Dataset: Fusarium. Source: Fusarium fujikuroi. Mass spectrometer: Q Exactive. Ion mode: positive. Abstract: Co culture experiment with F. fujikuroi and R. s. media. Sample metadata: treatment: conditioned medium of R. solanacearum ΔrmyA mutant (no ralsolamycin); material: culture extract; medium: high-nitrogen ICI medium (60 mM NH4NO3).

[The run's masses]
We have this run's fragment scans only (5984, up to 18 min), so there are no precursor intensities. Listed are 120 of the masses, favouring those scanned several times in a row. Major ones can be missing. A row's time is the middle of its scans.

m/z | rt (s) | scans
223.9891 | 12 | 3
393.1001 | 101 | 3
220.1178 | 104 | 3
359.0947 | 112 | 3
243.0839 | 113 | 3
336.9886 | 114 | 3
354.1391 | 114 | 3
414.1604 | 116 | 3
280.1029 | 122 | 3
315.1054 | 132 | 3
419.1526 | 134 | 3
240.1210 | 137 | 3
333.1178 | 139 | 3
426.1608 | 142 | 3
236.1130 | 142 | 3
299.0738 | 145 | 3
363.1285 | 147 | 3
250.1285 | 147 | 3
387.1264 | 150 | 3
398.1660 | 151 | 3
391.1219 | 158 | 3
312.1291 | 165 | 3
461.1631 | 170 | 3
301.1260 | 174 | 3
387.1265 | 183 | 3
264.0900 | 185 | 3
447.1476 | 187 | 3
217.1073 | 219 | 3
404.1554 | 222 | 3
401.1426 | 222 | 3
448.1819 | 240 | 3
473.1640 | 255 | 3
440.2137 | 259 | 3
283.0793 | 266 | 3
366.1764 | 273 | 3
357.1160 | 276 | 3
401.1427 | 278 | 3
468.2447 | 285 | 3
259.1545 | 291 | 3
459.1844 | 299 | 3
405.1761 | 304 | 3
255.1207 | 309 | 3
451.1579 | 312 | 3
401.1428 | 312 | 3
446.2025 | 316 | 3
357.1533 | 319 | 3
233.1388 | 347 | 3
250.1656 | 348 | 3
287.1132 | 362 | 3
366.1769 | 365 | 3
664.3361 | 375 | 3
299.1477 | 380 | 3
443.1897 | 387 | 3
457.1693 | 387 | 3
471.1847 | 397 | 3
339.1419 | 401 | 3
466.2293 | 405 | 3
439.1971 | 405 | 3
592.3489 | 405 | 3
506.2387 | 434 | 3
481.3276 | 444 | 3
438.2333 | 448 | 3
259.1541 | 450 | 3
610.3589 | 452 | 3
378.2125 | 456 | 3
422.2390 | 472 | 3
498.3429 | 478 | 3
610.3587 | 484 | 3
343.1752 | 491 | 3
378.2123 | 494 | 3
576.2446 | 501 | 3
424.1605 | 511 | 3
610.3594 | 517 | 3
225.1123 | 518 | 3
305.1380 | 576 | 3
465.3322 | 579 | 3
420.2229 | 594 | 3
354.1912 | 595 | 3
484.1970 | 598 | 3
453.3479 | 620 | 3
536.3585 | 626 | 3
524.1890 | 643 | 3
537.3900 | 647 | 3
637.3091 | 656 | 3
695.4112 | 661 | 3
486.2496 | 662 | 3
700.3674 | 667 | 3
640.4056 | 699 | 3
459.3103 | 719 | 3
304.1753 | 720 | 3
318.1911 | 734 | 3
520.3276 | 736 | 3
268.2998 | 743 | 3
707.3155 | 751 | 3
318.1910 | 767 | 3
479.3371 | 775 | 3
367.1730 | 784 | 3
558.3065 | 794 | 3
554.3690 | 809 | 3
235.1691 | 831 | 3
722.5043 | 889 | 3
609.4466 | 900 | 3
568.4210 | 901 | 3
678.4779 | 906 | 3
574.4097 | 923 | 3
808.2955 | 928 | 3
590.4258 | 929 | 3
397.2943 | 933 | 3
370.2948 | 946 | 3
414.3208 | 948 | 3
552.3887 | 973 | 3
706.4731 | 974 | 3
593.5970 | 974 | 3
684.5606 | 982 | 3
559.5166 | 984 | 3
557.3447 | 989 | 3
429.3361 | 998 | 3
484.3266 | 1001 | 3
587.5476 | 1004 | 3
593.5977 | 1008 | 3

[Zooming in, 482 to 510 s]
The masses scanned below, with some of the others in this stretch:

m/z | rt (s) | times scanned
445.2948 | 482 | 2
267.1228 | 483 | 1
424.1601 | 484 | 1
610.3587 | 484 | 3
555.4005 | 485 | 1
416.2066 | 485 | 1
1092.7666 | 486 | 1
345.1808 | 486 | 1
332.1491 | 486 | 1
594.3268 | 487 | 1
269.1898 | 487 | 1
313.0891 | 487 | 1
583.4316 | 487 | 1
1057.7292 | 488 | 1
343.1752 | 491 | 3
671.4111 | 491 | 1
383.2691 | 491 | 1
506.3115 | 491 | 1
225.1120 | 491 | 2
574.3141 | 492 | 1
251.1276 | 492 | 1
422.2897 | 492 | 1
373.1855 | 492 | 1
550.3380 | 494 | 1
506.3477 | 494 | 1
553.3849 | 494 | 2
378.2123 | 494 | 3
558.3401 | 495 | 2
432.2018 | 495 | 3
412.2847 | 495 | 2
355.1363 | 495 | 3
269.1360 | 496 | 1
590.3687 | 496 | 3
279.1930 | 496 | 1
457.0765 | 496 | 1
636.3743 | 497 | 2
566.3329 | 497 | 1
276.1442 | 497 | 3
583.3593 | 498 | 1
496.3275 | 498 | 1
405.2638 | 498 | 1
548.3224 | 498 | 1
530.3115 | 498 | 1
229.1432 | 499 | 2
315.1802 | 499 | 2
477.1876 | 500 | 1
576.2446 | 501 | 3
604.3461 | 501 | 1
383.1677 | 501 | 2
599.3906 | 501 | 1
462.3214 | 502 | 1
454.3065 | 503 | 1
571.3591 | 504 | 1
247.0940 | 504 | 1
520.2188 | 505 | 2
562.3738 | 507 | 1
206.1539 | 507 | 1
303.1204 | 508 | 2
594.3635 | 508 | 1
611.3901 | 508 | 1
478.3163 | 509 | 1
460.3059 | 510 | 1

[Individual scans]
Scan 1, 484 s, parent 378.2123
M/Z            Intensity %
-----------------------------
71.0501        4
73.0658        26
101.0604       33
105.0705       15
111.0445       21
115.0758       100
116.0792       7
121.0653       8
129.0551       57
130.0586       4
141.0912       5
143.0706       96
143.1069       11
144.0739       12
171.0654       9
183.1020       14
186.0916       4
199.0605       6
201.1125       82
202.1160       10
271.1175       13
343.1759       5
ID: Ion C17H32NO8+, likely [M+NH4]+ of C17H28O8; structure open. Estimated probability 0.98.

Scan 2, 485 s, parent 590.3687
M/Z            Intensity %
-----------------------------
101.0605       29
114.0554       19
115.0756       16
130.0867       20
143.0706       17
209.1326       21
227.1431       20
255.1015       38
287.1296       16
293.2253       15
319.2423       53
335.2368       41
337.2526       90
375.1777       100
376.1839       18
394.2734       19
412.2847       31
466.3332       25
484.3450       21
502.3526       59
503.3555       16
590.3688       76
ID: Ion C33H52NO8+, likely [M+H]+ of C33H51NO8; structure open. Estimated probability 0.84. Class: Steroids and steroid derivatives.

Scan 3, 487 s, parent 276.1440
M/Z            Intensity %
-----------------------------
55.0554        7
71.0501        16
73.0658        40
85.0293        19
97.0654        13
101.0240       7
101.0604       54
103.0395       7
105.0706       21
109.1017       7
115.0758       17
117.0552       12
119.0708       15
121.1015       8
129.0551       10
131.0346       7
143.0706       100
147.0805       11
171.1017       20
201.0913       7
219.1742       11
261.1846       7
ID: Composition C12H22NO6+; not identified further. This ion alone may not settle the call. Estimated probability 0.90.

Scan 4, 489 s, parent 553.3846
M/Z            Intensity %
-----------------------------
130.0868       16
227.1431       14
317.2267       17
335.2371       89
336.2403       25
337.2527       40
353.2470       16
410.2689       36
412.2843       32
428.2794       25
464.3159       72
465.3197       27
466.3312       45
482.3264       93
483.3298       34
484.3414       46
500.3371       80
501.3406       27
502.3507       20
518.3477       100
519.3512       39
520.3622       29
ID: Ion C30H53N2O7+, likely [M+NH4]+ of C30H49NO7; structure open. Estimated probability 0.95.

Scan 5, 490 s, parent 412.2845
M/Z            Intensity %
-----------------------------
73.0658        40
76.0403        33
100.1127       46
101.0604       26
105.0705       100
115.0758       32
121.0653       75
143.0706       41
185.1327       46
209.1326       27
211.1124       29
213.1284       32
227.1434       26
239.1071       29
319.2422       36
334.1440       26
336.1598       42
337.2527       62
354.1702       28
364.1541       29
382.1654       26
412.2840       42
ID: Tentative composition C26H38NO3+. This scan alone may not settle the call. Estimated probability 0.88.

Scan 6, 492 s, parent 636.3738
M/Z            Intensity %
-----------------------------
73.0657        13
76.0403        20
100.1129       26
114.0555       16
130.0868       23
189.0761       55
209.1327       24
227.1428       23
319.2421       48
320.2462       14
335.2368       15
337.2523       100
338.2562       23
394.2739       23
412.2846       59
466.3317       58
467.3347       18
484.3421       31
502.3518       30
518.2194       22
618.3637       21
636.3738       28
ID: Tentative composition C34H54NO10+. This ion alone may not settle the call. Estimated probability 0.88.

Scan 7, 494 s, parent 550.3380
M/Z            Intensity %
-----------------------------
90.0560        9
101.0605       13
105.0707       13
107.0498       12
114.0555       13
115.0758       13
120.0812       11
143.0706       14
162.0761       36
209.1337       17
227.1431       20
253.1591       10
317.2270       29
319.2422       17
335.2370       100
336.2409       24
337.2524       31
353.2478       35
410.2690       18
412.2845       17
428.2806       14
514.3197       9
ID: Tentative composition C30H48NO8+. Estimated probability 0.57.

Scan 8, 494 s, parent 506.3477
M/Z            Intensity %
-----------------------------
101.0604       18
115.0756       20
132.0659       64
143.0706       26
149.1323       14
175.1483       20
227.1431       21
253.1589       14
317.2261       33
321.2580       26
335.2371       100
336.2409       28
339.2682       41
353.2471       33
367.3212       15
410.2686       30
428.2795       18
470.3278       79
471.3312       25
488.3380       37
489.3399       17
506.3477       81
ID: Ion C29H48NO6+, likely [M+H]+ of C29H47NO6; structure open. Estimated probability 0.92. Class: Steroids and steroid derivatives.

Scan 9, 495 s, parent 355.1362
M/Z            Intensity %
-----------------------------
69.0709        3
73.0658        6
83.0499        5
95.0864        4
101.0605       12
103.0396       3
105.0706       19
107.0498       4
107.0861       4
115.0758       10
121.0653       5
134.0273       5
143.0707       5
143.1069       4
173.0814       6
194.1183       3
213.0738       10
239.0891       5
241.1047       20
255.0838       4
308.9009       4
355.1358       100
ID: Ion C15H24NaO8+, likely [M+Na]+ of C15H24O8; structure open. This ion alone may not settle the call. Estimated probability 0.78.

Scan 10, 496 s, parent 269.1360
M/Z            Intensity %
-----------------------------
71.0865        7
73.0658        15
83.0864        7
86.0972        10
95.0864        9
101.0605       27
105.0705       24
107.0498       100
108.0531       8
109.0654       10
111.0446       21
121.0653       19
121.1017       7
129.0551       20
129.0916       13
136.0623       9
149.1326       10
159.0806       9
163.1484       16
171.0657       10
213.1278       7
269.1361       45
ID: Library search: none. Formula: undetermined. Low-mass fragments fit 105.0705 C8H9+, 101.0605 C5H9O2+, 95.0864 C7H11+, 83.0864 C6H11+, 73.0658 C4H9O+.

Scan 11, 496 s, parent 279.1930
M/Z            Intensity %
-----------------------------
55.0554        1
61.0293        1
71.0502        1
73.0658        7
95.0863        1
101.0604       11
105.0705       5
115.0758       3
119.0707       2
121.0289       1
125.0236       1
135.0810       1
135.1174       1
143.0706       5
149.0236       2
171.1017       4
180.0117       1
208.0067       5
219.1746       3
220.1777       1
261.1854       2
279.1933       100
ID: Assigned ions: 101.0604 C5H9O2+, 73.0658 C4H9O+. Tentative composition C15H28NaO3+. Estimated probability 0.53.

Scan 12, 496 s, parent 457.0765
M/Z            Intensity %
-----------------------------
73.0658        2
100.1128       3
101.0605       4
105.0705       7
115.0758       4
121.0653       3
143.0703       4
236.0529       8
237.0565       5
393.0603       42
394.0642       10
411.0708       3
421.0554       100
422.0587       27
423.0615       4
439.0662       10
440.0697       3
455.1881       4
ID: Tentative composition C22H17O11+. Estimated probability 0.63.

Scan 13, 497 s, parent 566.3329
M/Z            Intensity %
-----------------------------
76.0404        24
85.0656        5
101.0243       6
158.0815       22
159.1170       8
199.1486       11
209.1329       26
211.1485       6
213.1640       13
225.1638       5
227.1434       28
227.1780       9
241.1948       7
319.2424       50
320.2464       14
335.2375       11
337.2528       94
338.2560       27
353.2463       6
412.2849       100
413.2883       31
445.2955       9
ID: Fragments: 412.2849 C26H38NO3+, 337.2528 C24H33O+, 227.1434 C16H19O+. [M+H]+ of C30H47NO9; best candidate, uncertain: CC(CCC(=O)NCC(=O)O)C1CCC2C3C(O)CC4CC(OC(=O)CCC(=O)O)CCC4(C)C3CC(O)C12C. Estimated probability 0.70.
Ranked candidates for C30H47NO9 [M+H]+:
- CC(CCC(=O)NCC(=O)O)C1CCC2C3C(O)CC4CC(OC(=O)CCC(=O)O)CCC4(C)C3CC(O)C12C (0.70)
- other (0.30)

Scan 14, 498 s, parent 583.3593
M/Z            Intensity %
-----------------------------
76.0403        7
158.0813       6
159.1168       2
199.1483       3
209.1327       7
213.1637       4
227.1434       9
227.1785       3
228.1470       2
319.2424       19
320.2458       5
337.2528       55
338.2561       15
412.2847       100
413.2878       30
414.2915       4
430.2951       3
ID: Appears at about the same time as scan 13, and together they fit one molecule, C30H47NO9, as [M+H]+ there and [M+NH4]+ here. Peaks explained: 319.2424 C24H31+, 227.1434 C16H19O+, 209.1327 C16H17+. [M+NH4]+ of C30H47NO9; best candidate, uncertain: CC(CCC(=O)NCC(=O)O)C1CCC2C3C(O)CC4CC(OC(=O)CCC(=O)O)CCC4(C)C3CC(O)C12C. Estimated probability 0.56.
Ranked candidates for C30H47NO9 [M+NH4]+:
- CC(CCC(=O)NCC(=O)O)C1CCC2C3C(O)CC4CC(OC(=O)CCC(=O)O)CCC4(C)C3CC(O)C12C (0.56)
- CC(CCC(=O)NCC(=O)O)C1CCC2C3C(O)CC4CC(O)CCC4(C)C3CC(OC(=O)CCC(=O)O)C12C (in silico) (0.03)
- other (0.41)

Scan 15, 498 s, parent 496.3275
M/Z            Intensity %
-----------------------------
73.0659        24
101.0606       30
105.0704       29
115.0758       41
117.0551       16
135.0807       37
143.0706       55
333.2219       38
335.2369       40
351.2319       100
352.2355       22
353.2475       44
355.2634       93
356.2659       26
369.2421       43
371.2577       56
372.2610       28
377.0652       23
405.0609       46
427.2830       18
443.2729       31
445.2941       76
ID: Tentative composition C27H46NO7+. Estimated probability 0.57.
Ranked candidates:
- CC(CCC(=O)NCCC(=O)O)C1CCC2C3C(O)CC4CC(O)CC(O)C4(C)C3CC(O)C12C as [M+H]+ (0.09)
- COC(=O)CCC(C)C1CCC2C3C(=O)C(O)C4CC(O)CCC4(C)C3CC(OC(C)=O)C12C as [M+NH4]+ (0.07)
- CC(=O)C(=O)OC1CCC2(C)C(C1)CC(O)C1C2CC(O)C2(C)C(C(C)CCC(=O)O)CCC12 as [M+NH4]+ (0.04)
- other (0.80)

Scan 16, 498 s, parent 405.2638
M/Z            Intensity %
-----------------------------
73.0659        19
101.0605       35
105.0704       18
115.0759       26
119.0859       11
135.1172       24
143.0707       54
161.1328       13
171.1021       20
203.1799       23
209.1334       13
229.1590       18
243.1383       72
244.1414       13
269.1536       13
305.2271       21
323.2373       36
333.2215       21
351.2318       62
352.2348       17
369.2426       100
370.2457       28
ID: [M+H]+ of C24H36O5; a weak lead is 3a-7,12-diketo-cholanic-acid, CC(CCC(=O)O)C1CCC2C3C(=O)CC4CC(O)CCC4(C)C3CC(=O)C12C or something close to it. Estimated probability 0.54.
Ranked candidates for C24H36O5 [M+H]+:
- 3a-7,12-diketo-cholanic-acid, CC(CCC(=O)O)C1CCC2C3C(=O)CC4CC(O)CCC4(C)C3CC(=O)C12C (0.17)
- 3alpha,11-Dihydroxy-12-oxo-5beta-chol-9(11)-en-24-oic Acid, CC(CCC(=O)O)C1CCC2C3CCC4CC(O)CCC4(C)C3=C(O)C(=O)C12C (0.09)
- 3alpha,12alpha-Dihydroxy-6-oxo-5beta-chol-7-en-24-oic Acid, CC(CCC(=O)O)C1CCC2C3=CC(=O)C4CC(O)CCC4(C)C3CC(O)C21C (0.07)
- CC(CCC(=O)O)C1CC(=O)C2=C3CCC4CC(O)CCC4(C)C3CC(O)C21C (0.04)
- other (0.63)

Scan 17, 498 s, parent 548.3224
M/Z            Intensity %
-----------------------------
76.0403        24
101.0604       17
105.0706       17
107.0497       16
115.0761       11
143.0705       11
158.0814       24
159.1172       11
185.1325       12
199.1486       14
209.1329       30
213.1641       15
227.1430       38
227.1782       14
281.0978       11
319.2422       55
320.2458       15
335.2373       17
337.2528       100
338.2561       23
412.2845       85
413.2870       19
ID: Elutes with scan 13, and together they fit one molecule, C30H47NO9, as [M+H]+ there and [M+H-H2O]+ here. So this ion is probably C30H46NO8+.

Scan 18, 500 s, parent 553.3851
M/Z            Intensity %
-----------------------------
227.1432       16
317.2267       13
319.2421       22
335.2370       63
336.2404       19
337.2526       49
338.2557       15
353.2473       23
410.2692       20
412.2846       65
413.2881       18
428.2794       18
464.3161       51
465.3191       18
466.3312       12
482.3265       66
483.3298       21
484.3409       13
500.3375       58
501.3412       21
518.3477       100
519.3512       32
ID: Assigned ions: 518.3477 C30H48NO6+, 482.3265 C30H44NO4+. Ion C30H53N2O7+, likely [M+NH4]+ of C30H49NO7; structure open. Estimated probability 0.95.

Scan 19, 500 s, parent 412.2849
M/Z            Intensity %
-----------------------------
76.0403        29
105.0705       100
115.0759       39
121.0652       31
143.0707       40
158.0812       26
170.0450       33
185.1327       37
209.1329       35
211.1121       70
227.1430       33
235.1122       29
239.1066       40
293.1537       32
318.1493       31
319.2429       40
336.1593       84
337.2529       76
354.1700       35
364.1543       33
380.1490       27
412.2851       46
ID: Tentative composition C26H38NO3+. This scan alone may not settle the call. Estimated probability 0.72.

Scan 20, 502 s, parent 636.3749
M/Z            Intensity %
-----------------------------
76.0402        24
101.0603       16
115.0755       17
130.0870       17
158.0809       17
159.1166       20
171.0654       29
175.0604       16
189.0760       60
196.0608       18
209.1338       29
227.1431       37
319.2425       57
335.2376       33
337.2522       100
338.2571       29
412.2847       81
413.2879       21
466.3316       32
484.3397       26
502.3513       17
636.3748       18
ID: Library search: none. Tentative formulas, best first: C34H54NO10+ 0.71. Low-mass fragments fit 130.0870 C6H12NO2+, 76.0402 C2H6NO2+.

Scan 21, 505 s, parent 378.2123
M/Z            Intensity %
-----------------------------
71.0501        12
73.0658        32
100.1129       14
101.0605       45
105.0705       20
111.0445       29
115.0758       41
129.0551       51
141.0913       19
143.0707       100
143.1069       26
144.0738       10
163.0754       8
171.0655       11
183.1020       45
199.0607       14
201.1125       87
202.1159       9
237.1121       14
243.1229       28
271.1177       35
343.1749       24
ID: Ion C17H32NO8+, likely [M+NH4]+ of C17H28O8; structure open. Estimated probability 0.96.

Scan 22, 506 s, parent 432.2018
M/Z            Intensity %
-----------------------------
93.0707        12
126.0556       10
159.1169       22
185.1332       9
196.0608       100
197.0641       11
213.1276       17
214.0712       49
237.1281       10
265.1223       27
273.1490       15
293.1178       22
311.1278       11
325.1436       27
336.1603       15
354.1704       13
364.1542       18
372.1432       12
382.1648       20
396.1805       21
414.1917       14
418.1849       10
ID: Likely calcium adduct ion: CaC17H34N3O7+. Estimated probability 0.56.

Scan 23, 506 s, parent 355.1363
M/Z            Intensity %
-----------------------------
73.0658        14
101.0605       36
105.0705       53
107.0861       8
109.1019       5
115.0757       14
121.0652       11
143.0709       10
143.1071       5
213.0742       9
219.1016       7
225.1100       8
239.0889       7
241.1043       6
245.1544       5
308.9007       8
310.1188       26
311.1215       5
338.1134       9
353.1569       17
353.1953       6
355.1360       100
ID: Ion C15H24NaO8+, likely [M+Na]+ of C15H24O8; structure open. This ion alone may not settle the call. Estimated probability 0.81.

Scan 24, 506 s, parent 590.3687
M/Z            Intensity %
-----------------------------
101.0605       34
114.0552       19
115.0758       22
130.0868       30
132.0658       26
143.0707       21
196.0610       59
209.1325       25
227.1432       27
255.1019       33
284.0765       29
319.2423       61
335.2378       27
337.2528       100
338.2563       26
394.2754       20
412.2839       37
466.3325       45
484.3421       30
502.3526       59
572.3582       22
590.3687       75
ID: Ion C33H52NO8+, likely [M+H]+ of C33H51NO8; structure open. Estimated probability 0.84.

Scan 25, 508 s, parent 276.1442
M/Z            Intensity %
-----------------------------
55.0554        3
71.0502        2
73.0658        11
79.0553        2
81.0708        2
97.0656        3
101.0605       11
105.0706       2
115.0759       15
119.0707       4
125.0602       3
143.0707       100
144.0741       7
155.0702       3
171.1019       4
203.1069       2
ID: Composition C12H22NO6+; not identified further. This ion alone may not settle the call. Estimated probability 0.91.

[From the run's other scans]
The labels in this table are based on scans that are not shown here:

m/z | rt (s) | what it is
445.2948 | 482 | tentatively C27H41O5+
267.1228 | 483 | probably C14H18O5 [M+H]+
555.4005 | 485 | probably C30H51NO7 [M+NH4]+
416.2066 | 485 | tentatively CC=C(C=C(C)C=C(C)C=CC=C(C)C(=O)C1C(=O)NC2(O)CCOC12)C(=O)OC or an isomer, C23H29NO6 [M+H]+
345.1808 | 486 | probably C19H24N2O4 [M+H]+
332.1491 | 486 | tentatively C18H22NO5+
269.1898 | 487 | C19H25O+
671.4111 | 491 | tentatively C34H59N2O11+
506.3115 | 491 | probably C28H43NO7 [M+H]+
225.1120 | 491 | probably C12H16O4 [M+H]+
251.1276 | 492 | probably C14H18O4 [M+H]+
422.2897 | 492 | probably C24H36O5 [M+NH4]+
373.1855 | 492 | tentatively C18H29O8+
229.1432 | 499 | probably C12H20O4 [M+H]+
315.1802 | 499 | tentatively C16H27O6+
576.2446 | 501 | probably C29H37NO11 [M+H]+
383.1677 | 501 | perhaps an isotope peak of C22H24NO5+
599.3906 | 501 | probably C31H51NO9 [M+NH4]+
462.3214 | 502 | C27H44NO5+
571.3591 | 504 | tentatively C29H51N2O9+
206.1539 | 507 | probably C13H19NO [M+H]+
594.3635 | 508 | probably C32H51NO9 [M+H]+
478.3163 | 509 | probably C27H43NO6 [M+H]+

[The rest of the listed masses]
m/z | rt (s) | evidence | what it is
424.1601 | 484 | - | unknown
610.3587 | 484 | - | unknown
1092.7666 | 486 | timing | probably [2M+NH4]+ of the molecule that gives 555.4005 (C30H51NO7)
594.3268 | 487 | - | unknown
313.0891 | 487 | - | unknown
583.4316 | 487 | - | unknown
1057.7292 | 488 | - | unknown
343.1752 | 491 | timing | probably [M+H-H2O]+ of the molecule that gives 378.2123 (C17H28O8)
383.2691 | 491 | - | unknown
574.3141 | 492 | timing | probably [M+K]+ of the molecule that gives 553.3849 (C30H49NO7)
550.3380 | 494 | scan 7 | tentatively C30H48NO8+
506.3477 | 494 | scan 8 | probably C29H47NO6 [M+H]+
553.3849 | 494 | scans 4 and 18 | probably C30H49NO7 [M+NH4]+
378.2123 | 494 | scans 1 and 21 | probably C17H28O8 [M+NH4]+
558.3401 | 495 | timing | probably [M+Na]+ of the molecule that gives 553.3849 (C30H49NO7)
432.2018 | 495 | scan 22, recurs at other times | probably a calcium adduct ion (perhaps background, or a peak's tail)
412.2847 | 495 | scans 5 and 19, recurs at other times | tentatively C26H38NO3+ (perhaps background, or a peak's tail)
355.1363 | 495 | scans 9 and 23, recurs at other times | probably C15H24O8 [M+Na]+ (perhaps background, or a peak's tail)
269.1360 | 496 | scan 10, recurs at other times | unknown (perhaps background, or a peak's tail)
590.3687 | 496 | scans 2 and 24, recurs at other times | probably C33H51NO8 [M+H]+ (perhaps background, or a peak's tail)
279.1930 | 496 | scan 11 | tentatively C15H28NaO3+
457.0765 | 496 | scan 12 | tentatively C22H17O11+
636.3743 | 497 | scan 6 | tentatively C34H54NO10+
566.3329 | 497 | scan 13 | tentatively CC(CCC(=O)NCC(=O)O)C1CCC2C3C(O)CC4CC(OC(=O)CCC(=O)O)CCC4(C)C3CC(O)C12C, C30H47NO9 [M+H]+
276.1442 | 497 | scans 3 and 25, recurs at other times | probably C12H22NO6+ (perhaps background, or a peak's tail)
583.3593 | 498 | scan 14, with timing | probably [M+NH4]+ of the molecule that gives 566.3329 (C30H47NO9)
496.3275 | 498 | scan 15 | tentatively C27H46NO7+
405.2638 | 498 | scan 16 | tentatively 3a-7,12-diketo-cholanic-acid or an isomer, C24H36O5 [M+H]+
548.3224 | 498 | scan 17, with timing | probably [M+H-H2O]+ of the molecule that gives 566.3329 (C30H47NO9)
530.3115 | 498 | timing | probably [M+H-2H2O]+ of the molecule that gives 566.3329 (C30H47NO9)
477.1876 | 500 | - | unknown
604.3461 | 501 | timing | probably [M+Na]+ of the molecule that gives 599.3906 (C31H51NO9)
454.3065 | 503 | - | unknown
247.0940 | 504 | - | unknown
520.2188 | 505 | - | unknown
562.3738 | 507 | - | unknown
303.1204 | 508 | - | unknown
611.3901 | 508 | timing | probably [M+NH4]+ of the molecule that gives 594.3635 (C32H51NO9)
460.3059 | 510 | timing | probably [M+H-H2O]+ of the molecule that gives 478.3163 (C27H43NO6)

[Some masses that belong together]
- At 485 s, 2 masses probably come from one molecule, C30H51NO7: 555.4005 [M+NH4]+ and 1092.7666 [2M+NH4]+.
- At 494 s, 3 masses probably come from one molecule, C30H49NO7: 553.3849 [M+NH4]+, 558.3401 [M+Na]+ and 574.3141 [M+K]+.
- At 494 s, 2 masses probably come from one molecule, C17H28O8: 378.2123 [M+NH4]+ and 343.1752 [M+H-H2O]+.
- At 497 s, 4 masses probably come from one molecule, tentatively CC(CCC(=O)NCC(=O)O)C1CCC2C3C(O)CC4CC(OC(=O)CCC(=O)O)CCC4(C)C3CC(O)C12C (C30H47NO9): 566.3329 [M+H]+, 583.3593 [M+NH4]+, 548.3224 [M+H-H2O]+ and 530.3115 [M+H-2H2O]+.
- At 501 s, 2 masses probably come from one molecule, C31H51NO9: 599.3906 [M+NH4]+ and 604.3461 [M+Na]+.
- At 508 s, 2 masses probably come from one molecule, C32H51NO9: 594.3635 [M+H]+ and 611.3901 [M+NH4]+.
- At 509 s, 2 masses probably come from one molecule, C27H43NO6: 478.3163 [M+H]+ and 460.3059 [M+H-H2O]+.